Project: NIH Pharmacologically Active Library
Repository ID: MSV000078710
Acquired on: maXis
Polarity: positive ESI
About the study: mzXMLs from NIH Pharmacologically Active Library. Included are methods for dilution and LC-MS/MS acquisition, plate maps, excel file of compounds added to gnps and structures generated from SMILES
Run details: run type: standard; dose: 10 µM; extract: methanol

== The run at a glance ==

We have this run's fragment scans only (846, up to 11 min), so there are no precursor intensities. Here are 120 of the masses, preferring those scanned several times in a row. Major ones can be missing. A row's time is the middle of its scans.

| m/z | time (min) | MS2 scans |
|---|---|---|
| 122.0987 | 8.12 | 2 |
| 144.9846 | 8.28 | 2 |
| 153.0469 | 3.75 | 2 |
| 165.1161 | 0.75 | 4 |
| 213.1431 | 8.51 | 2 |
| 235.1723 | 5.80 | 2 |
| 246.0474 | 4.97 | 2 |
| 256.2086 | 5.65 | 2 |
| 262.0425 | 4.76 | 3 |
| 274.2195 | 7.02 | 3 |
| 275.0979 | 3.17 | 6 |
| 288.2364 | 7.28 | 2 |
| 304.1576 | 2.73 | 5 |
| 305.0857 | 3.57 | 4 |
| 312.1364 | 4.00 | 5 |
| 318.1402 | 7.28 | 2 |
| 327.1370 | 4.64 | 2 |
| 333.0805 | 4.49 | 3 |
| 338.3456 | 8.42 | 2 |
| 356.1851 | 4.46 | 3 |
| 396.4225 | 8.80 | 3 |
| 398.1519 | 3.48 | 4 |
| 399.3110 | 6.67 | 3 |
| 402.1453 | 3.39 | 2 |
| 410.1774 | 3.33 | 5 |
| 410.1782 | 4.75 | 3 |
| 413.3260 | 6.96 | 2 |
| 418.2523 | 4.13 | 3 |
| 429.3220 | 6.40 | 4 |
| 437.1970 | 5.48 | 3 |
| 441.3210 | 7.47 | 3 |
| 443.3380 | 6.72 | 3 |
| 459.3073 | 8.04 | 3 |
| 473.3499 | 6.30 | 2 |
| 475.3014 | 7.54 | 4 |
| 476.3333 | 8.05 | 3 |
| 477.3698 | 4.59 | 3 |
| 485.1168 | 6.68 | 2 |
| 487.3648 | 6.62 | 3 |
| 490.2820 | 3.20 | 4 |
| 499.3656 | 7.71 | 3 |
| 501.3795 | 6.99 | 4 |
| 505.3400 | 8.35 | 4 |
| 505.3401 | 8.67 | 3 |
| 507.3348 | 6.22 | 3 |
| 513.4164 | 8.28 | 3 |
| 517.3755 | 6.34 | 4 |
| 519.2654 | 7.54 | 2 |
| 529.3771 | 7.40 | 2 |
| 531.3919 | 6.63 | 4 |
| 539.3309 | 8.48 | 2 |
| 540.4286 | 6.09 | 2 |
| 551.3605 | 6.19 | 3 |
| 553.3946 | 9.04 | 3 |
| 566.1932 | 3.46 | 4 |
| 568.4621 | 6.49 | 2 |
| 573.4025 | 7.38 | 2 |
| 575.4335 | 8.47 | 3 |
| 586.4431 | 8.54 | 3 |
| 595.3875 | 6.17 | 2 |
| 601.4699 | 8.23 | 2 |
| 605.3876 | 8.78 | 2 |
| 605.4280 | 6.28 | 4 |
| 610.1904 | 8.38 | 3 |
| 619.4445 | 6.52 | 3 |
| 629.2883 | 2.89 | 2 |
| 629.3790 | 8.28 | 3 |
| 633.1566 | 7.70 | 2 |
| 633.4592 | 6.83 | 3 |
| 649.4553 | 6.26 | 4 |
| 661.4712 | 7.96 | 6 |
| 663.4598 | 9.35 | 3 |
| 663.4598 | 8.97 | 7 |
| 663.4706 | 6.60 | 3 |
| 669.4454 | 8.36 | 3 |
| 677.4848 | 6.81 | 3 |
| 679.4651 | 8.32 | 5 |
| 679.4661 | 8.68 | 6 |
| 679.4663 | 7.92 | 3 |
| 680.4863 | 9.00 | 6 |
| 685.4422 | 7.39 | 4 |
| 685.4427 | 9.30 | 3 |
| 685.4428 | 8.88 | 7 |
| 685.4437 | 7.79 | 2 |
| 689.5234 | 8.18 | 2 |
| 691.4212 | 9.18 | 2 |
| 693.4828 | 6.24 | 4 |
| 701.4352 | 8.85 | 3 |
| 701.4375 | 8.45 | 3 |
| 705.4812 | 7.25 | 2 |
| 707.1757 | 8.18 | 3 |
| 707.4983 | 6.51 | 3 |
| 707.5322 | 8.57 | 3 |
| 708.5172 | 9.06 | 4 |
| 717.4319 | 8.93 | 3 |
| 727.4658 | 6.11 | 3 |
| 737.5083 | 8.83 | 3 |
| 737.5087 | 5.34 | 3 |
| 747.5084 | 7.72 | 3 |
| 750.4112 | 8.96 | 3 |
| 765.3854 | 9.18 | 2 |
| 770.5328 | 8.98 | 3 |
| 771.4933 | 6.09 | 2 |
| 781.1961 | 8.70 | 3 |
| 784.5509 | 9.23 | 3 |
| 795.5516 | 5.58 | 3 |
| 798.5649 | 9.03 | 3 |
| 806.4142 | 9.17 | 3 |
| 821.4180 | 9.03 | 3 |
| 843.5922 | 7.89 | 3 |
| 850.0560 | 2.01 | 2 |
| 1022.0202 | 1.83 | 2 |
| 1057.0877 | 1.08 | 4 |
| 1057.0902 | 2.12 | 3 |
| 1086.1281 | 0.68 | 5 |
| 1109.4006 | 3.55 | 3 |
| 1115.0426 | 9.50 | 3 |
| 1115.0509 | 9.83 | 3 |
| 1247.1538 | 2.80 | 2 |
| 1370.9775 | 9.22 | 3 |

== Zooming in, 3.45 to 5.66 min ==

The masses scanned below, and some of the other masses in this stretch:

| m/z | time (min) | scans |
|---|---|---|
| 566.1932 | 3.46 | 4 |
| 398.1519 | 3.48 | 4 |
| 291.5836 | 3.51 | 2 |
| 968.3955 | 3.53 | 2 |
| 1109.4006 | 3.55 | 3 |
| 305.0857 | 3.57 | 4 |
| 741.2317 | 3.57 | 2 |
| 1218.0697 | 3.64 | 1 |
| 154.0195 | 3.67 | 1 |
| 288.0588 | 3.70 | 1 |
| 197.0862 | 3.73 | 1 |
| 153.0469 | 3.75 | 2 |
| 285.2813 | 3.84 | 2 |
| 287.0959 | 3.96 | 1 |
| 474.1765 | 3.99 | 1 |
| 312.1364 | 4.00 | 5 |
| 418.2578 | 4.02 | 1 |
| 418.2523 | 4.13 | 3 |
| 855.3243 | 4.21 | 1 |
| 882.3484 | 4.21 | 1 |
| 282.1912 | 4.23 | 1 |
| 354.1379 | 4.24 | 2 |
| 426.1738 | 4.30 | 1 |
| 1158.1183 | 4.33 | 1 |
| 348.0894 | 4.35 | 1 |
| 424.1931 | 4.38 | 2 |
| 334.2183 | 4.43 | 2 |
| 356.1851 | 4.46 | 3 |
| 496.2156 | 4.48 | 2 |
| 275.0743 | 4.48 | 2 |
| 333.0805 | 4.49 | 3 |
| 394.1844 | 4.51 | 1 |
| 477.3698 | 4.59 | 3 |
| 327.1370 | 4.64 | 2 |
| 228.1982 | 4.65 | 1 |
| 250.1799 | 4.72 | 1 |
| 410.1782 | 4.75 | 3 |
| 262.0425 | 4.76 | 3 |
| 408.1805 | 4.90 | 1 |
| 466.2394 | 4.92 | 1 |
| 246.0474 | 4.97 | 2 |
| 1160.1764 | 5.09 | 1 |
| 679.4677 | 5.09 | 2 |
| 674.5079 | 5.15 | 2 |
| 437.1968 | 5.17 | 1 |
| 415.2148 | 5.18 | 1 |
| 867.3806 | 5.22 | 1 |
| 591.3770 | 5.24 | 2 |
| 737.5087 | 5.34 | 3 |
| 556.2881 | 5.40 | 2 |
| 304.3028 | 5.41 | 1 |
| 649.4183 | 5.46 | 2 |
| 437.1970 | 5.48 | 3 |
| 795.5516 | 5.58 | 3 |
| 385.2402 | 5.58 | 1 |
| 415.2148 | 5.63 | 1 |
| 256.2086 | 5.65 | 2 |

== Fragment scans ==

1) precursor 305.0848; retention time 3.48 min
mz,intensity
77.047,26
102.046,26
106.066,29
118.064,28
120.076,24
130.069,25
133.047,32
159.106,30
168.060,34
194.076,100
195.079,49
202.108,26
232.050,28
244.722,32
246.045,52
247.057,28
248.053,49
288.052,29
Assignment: Ion formula C13H19Cl2N2O2+; adduct and structure open. Some main peaks are unassigned, so the spectrum may be mixed.

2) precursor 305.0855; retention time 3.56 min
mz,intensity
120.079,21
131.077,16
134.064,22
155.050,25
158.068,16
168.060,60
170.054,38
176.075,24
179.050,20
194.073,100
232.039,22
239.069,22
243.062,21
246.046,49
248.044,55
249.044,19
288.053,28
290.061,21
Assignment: Tentatively Melphalan, NC(Cc1ccc(N(CCCl)CCCl)cc1)C(=O)O (C13H18Cl2N2O2, [M+H]+).
Ranked candidates for C13H18Cl2N2O2 [M+H]+:
0.58 Melphalan, NC(Cc1ccc(N(CCCl)CCCl)cc1)C(=O)O
0.04 Metamelfalan, NC(Cc1cccc(N(CCCl)CCCl)c1)C(=O)O
0.38 something else
Peaks:
288.053 = C13H16Cl2NO2+ loss of NH3
249.044 = C11H15Cl2O2+ loss of C2H4N2
246.046 = C11H14Cl2NO+ loss of C2H5NO
239.069 = C9H17Cl2N2O+ loss of C4H2O
194.073 = C11H13ClN+ loss of C2H6ClNO2
155.050 = C11H7O+
120.079 = C8H10N+ loss of C5H9Cl2NO2

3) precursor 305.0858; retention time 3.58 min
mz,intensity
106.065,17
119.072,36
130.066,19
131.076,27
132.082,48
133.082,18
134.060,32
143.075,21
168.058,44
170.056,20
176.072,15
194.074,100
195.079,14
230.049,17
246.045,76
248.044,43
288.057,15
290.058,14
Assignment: Best ion formula, uncertain: C13H19Cl2N2O2+.
Ranked candidates for C13H18Cl2N2O2 [M+H]+:
0.44 Melphalan, NC(Cc1ccc(N(CCCl)CCCl)cc1)C(=O)O
0.04 NC=C(Cc1ccc(N(CCCl)CCCl)cc1)OO
0.52 something else
Peaks:
288.057 = C13H16Cl2NO2+ loss of NH3
246.045 = C11H14Cl2NO+ loss of C2H5NO
230.049 = C11H14Cl2N+ loss of C2H5NO2
194.074 = C11H13ClN+ loss of C2H6ClNO2
168.058 = C9H11ClN+ loss of C4H8ClNO2
134.060 = C8H8NO+ loss of C5H11Cl2NO
130.066 = C9H8N+
106.065 = C7H8N+ loss of C6H11Cl2NO2

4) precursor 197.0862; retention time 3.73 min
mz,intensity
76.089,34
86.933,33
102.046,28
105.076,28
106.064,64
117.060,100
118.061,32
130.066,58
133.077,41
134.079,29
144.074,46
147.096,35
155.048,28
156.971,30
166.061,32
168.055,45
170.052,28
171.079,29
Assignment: Best ion formula, uncertain: C10H14ClN2+. This scan alone may not settle the call. Some main peaks are unassigned, so the spectrum may be mixed.

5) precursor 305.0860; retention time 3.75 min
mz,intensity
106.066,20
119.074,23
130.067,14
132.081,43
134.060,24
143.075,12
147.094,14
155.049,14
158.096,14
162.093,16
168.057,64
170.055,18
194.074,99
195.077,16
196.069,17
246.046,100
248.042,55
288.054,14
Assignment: Best ion formula, uncertain: C13H19Cl2N2O2+.
Ranked candidates for C13H18Cl2N2O2 [M+H]+:
0.44 Melphalan, NC(Cc1ccc(N(CCCl)CCCl)cc1)C(=O)O
0.04 NC=C(Cc1ccc(N(CCCl)CCCl)cc1)OO
0.52 something else
Peaks:
288.054 = C13H16Cl2NO2+ loss of NH3
246.046 = C11H14Cl2NO+ loss of C2H5NO
194.074 = C11H13ClN+ loss of C2H6ClNO2
168.057 = C9H11ClN+ loss of C4H8ClNO2
162.093 = C10H12NO+ loss of C3H7Cl2NO
158.096 = C11H12N+
155.049 = C11H7O+
147.094 = C8H16Cl+ loss of C5H3ClN2O2
134.060 = C8H8NO+ loss of C5H11Cl2NO
132.081 = C9H10N+ loss of C4H9Cl2NO2
130.067 = C9H8N+
106.066 = C7H8N+ loss of C6H11Cl2NO2

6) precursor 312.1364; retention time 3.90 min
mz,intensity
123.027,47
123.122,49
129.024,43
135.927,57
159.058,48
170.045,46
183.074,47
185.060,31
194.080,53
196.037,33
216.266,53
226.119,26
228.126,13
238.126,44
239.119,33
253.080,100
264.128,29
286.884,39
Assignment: Likely 5-(N,N-Hexamethylene)amiloride, N=C(N)NC(=O)c1nc(Cl)c(N2CCCCCC2)nc1N (C12H18ClN7O, [M+H]+).
Ranked candidates for C12H18ClN7O [M+H]+:
0.84 5-(N,N-Hexamethylene)amiloride, N=C(N)NC(=O)c1nc(Cl)c(N2CCCCCC2)nc1N
0.16 something else
Peaks:
196.037 = C7H7ClN5+ loss of C5H12N2O

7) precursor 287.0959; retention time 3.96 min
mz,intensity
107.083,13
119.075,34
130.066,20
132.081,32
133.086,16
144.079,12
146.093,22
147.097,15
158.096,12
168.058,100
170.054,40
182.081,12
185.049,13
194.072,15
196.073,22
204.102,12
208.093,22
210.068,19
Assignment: Tentatively 1-(1-methylindol-5-yl)-3-(3-methyl-1,2-thiazol-5-yl)urea, Cc1cc(NC(=O)Nc2ccc3c(ccn3C)c2)sn1 (C14H14N4OS, [M+H]+). This scan alone may not settle the call.
Ranked candidates for C14H14N4OS [M+H]+:
0.69 1-(1-methylindol-5-yl)-3-(3-methyl-1,2-thiazol-5-yl)urea, Cc1cc(NC(=O)Nc2ccc3c(ccn3C)c2)sn1
0.31 something else
Peaks:
185.049 = C6H9N4OS+ loss of C8H6
168.058 = C7H10N3S+ loss of C7H5NO
158.096 = C11H12N+ loss of C3H3N3OS
144.079 = C10H10N+ loss of C4H5N3OS
132.081 = C9H10N+ loss of C5H5N3OS
130.066 = C9H8N+ loss of C5H7N3OS

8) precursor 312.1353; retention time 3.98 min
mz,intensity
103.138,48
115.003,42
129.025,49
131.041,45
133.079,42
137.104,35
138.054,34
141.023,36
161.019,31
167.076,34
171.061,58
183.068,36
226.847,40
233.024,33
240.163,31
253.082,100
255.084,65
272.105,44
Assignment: Tentatively 5-(N,N-Hexamethylene)amiloride, N=C(N)NC(=O)c1nc(Cl)c(N2CCCCCC2)nc1N (C12H18ClN7O, [M+H]+). Some main peaks are unassigned, so the spectrum may be mixed.

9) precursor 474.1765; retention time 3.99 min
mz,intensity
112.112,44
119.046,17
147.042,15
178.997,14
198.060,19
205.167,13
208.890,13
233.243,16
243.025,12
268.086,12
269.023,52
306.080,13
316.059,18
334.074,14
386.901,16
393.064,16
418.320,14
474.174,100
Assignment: Tentatively raloxifene, O=C(c1ccc(OCCN2CCCCC2)cc1)c1c(-c2ccc(O)cc2)sc2cc(O)ccc12 (C28H27NO4S, [M+H]+).
Ranked candidates for C28H27NO4S [M+H]+:
0.58 raloxifene, O=C(c1ccc(OCCN2CCCCC2)cc1)c1c(-c2ccc(O)cc2)sc2cc(O)ccc12
0.42 something else
Peaks:
474.174 = precursor
316.059 = C19H10NO4+ loss of C9H18S
306.080 = C15H16NO4S+ loss of C13H12
198.060 = C9H12NO2S+
147.042 = C9H7O2+
112.112 = C7H14N+

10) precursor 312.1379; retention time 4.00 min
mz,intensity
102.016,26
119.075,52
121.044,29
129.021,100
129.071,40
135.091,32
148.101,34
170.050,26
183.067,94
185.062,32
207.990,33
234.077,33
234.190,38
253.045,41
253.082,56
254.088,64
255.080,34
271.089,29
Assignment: Likely 5-(N,N-Hexamethylene)amiloride, N=C(N)NC(=O)c1nc(Cl)c(N2CCCCCC2)nc1N (C12H18ClN7O, [M+H]+).
Ranked candidates for C12H18ClN7O [M+H]+:
0.84 5-(N,N-Hexamethylene)amiloride, N=C(N)NC(=O)c1nc(Cl)c(N2CCCCCC2)nc1N
0.16 something else
Peaks:
254.088 = C9H13ClN7+ loss of C3H6O
253.082 = C11H14ClN4O+ (piece *C(=O)c1nc(Cl)c(N2CCCCCC2)nc1N)
183.067 = C9H12ClN2+ loss of C3H7N5O
135.091 = C8H11N2+ loss of C4H8ClN5O

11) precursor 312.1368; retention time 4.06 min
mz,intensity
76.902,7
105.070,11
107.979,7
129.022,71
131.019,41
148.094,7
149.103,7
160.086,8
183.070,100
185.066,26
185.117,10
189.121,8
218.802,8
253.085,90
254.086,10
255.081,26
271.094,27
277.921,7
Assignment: Tentatively 5-(N,N-Hexamethylene)amiloride, N=C(N)NC(=O)c1nc(Cl)c(N2CCCCCC2)nc1N (C12H18ClN7O, [M+H]+).
Ranked candidates for C12H18ClN7O [M+H]+:
0.58 5-(N,N-Hexamethylene)amiloride, N=C(N)NC(=O)c1nc(Cl)c(N2CCCCCC2)nc1N
0.42 something else
Peaks:
253.085 = C11H14ClN4O+ loss of CH5N3
183.070 = C9H12ClN2+ loss of C3H7N5O
160.086 = C9H10N3+ loss of C3H9ClN4O
129.022 = C5H6ClN2+ loss of C7H13N5O

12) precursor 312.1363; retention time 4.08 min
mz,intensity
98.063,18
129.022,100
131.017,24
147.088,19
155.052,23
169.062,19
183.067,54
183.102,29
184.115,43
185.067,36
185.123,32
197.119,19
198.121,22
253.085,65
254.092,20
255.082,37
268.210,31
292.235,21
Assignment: Tentatively 5-(N,N-Hexamethylene)amiloride, N=C(N)NC(=O)c1nc(Cl)c(N2CCCCCC2)nc1N (C12H18ClN7O, [M+H]+). Some main peaks are unassigned, so the spectrum may be mixed.

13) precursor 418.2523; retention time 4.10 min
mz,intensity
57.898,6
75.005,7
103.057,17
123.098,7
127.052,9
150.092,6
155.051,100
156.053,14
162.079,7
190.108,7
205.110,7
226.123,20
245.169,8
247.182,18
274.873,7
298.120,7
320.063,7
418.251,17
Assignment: Best ion formula, uncertain: C26H32N3O2+. This scan alone may not settle the call. Some main peaks are unassigned, so the spectrum may be mixed.

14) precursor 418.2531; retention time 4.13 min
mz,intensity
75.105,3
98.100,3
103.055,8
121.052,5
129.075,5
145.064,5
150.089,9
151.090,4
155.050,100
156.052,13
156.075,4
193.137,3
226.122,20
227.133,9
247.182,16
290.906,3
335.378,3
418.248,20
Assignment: Likely COc1ccccc1N1CCN(CCCCNC(=O)c2ccc3ccccc3c2)CC1 (C26H31N3O2, [M+H]+). This scan alone may not settle the call.
Ranked candidates for C26H31N3O2 [M+H]+:
0.71 COc1ccccc1N1CCN(CCCCNC(=O)c2ccc3ccccc3c2)CC1
0.29 something else
Peaks:
418.248 = precursor
247.182 = C15H23N2O+ (piece *CCCCN1CCN(c2ccccc2OC)CC1)
226.122 = C15H16NO+ (piece *CCCCNC(=O)c1ccc2ccccc2c1)
156.075 = C6H10N3O2+
155.050 = C11H7O+ (piece *C(=O)c1ccc2ccccc2c1)
150.089 = C9H12NO+
145.064 = C10H9O+
103.055 = C8H7+

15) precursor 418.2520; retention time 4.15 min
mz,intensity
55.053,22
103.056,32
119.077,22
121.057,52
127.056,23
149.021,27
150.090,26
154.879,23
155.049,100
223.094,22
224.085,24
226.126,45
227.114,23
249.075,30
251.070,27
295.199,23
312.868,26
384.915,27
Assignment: Best ion formula, uncertain: C26H32N3O2+. This scan alone may not settle the call. Some main peaks are unassigned, so the spectrum may be mixed.

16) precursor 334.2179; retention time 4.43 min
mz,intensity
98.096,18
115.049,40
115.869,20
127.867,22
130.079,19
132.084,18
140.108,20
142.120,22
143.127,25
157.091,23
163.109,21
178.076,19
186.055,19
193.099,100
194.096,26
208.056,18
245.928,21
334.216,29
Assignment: Tentatively Deptropine, CN1C2CCC1CC(OC1c3ccccc3CCc3ccccc31)C2 (C23H27NO, [M+H]+). Some main peaks are unassigned, so the spectrum may be mixed.

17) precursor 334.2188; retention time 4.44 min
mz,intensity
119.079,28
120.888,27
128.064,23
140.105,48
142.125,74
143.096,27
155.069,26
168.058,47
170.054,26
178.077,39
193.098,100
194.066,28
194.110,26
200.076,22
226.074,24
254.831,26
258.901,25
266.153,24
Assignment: Best ion formula, uncertain: C23H28NO+. Some main peaks are unassigned, so the spectrum may be mixed.

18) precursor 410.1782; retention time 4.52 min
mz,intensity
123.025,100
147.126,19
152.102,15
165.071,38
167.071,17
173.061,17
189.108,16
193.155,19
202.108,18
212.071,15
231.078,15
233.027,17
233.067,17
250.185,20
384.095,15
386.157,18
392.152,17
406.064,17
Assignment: Tentatively Trifluperidol, O=C(CCCN1CCC(O)(c2cccc(C(F)(F)F)c2)CC1)c1ccc(F)cc1 (C22H23F4NO2, [M+H]+).
Ranked candidates for C22H23F4NO2 [M+H]+:
0.58 Trifluperidol, O=C(CCCN1CCC(O)(c2cccc(C(F)(F)F)c2)CC1)c1ccc(F)cc1
0.42 something else
Peaks:
231.078 = C12H11F4+ loss of C10H13NO2
212.071 = C13H10NO2+ loss of C9H14F4
173.061 = C11H9O2+

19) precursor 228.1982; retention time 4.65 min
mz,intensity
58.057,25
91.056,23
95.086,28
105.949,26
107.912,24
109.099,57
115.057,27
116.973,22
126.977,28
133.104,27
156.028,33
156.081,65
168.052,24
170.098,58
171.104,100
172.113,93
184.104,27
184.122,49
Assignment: Best ion formula, uncertain: C13H26NO2+. This scan alone may not settle the call. Some main peaks are unassigned, so the spectrum may be mixed.

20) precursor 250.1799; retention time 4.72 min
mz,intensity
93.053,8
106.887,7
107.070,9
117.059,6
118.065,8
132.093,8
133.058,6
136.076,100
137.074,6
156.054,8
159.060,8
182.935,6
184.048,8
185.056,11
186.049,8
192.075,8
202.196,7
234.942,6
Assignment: Best ion formula, uncertain: C15H24NO2+.
Peaks:
136.076 = C8H10NO+ loss of C7H14O
118.065 = C8H8N+ loss of C7H16O2

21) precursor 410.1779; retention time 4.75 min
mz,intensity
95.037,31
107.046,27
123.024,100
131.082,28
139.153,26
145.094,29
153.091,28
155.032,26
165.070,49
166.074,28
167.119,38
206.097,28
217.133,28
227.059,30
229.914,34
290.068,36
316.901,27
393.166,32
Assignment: Tentatively Trifluperidol, O=C(CCCN1CCC(O)(c2cccc(C(F)(F)F)c2)CC1)c1ccc(F)cc1 (C22H23F4NO2, [M+H]+). Some main peaks are unassigned, so the spectrum may be mixed.

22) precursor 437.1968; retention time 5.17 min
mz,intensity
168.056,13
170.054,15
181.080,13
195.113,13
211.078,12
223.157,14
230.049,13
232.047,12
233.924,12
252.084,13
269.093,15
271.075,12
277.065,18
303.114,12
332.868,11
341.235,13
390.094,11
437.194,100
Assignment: Best ion formula, uncertain: C24H30NaO6+. Another ion of the same compound would help confirm this.

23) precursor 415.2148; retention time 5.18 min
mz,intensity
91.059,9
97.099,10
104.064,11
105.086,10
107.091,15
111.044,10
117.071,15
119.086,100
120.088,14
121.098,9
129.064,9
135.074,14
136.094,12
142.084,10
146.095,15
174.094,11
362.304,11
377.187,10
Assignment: Best ion formula, uncertain: C24H31O6+.
Peaks:
119.086 = C9H11+
117.071 = C9H9+
111.044 = C6H7O2+
97.099 = C7H13+

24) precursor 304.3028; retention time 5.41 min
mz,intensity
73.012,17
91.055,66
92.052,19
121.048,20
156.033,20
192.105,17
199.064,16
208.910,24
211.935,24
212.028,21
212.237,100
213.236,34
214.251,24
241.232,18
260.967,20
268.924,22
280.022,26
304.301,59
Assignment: Best ion formula, uncertain: C21H38N+. Some main peaks are unassigned, so the spectrum may be mixed.

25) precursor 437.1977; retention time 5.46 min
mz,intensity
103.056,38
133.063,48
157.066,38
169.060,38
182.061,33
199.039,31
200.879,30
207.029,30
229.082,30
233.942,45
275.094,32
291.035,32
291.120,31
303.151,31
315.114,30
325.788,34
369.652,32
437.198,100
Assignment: Best ion formula, uncertain: C24H30NaO6+. Another ion of the same compound would help confirm this. Some main peaks are unassigned, so the spectrum may be mixed.

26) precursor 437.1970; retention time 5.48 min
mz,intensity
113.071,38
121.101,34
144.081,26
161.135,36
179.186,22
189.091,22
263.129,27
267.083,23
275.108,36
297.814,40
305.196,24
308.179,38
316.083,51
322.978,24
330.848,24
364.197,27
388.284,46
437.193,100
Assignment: Best ion formula, uncertain: C24H30NaO6+. Another ion of the same compound would help confirm this. Some main peaks are unassigned, so the spectrum may be mixed.

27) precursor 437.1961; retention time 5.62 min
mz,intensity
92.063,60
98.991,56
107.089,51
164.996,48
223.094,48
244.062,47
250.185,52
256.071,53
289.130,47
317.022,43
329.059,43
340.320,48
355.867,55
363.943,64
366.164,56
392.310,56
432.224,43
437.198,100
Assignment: Best ion formula, uncertain: C24H30NaO6+. Another ion of the same compound would help confirm this. Some main peaks are unassigned, so the spectrum may be mixed.

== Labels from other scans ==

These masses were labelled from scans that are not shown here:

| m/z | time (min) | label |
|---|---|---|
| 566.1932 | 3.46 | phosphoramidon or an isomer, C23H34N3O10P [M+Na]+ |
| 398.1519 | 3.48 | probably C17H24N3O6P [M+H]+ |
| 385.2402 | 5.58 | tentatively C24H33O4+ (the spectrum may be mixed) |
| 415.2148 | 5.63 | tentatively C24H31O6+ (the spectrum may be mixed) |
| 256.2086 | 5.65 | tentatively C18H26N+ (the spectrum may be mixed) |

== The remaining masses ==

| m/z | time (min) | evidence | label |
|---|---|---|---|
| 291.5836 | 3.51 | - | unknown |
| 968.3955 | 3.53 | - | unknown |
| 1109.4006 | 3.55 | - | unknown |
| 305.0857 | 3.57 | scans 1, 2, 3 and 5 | tentatively Melphalan, C13H18Cl2N2O2 [M+H]+ |
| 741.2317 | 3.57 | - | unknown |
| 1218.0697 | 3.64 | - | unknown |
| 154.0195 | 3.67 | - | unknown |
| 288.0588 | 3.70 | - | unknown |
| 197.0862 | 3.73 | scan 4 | tentatively C10H14ClN2+ (the spectrum may be mixed) |
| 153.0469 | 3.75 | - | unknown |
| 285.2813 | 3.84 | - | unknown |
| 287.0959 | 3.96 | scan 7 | tentatively 1-(1-methylindol-5-yl)-3-(3-methyl-1,2-thiazol-5-yl)urea, C14H14N4OS [M+H]+ |
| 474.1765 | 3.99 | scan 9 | tentatively raloxifene, C28H27NO4S [M+H]+ |
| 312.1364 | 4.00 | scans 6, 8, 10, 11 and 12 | likely 5-(N,N-Hexamethylene)amiloride, C12H18ClN7O [M+H]+ |
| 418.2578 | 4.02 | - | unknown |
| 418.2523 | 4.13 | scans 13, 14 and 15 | likely COc1ccccc1N1CCN(CCCCNC(=O)c2ccc3ccccc3c2)CC1, C26H31N3O2 [M+H]+ |
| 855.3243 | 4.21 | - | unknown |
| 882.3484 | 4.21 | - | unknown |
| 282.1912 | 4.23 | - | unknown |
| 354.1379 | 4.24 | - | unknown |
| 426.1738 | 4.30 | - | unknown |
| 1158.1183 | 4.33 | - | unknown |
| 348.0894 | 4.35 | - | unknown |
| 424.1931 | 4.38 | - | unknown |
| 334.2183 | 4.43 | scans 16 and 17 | tentatively Deptropine, C23H27NO [M+H]+ (the spectrum may be mixed) |
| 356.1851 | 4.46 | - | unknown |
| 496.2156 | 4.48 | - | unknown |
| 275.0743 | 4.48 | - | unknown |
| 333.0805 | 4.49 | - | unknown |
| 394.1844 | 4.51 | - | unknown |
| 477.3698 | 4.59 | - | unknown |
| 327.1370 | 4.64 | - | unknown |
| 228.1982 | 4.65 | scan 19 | tentatively C13H26NO2+ (the spectrum may be mixed) |
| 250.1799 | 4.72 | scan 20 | tentatively C15H24NO2+ |
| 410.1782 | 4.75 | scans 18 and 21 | tentatively Trifluperidol, C22H23F4NO2 [M+H]+ |
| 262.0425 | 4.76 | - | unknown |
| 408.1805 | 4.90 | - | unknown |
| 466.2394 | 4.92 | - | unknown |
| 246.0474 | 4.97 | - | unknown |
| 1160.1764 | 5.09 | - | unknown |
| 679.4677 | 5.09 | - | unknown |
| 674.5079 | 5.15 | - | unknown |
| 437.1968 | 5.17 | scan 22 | tentatively C24H30NaO6+ |
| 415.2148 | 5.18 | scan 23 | tentatively C24H31O6+ |
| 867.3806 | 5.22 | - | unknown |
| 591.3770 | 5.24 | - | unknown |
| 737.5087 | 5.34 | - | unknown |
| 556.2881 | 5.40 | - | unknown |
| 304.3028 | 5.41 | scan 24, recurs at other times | tentatively C21H38N+ (the spectrum may be mixed) (perhaps background, or a peak's tail) |
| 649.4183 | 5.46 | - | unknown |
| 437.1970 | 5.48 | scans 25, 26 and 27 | tentatively C24H30NaO6+ (the spectrum may be mixed) |
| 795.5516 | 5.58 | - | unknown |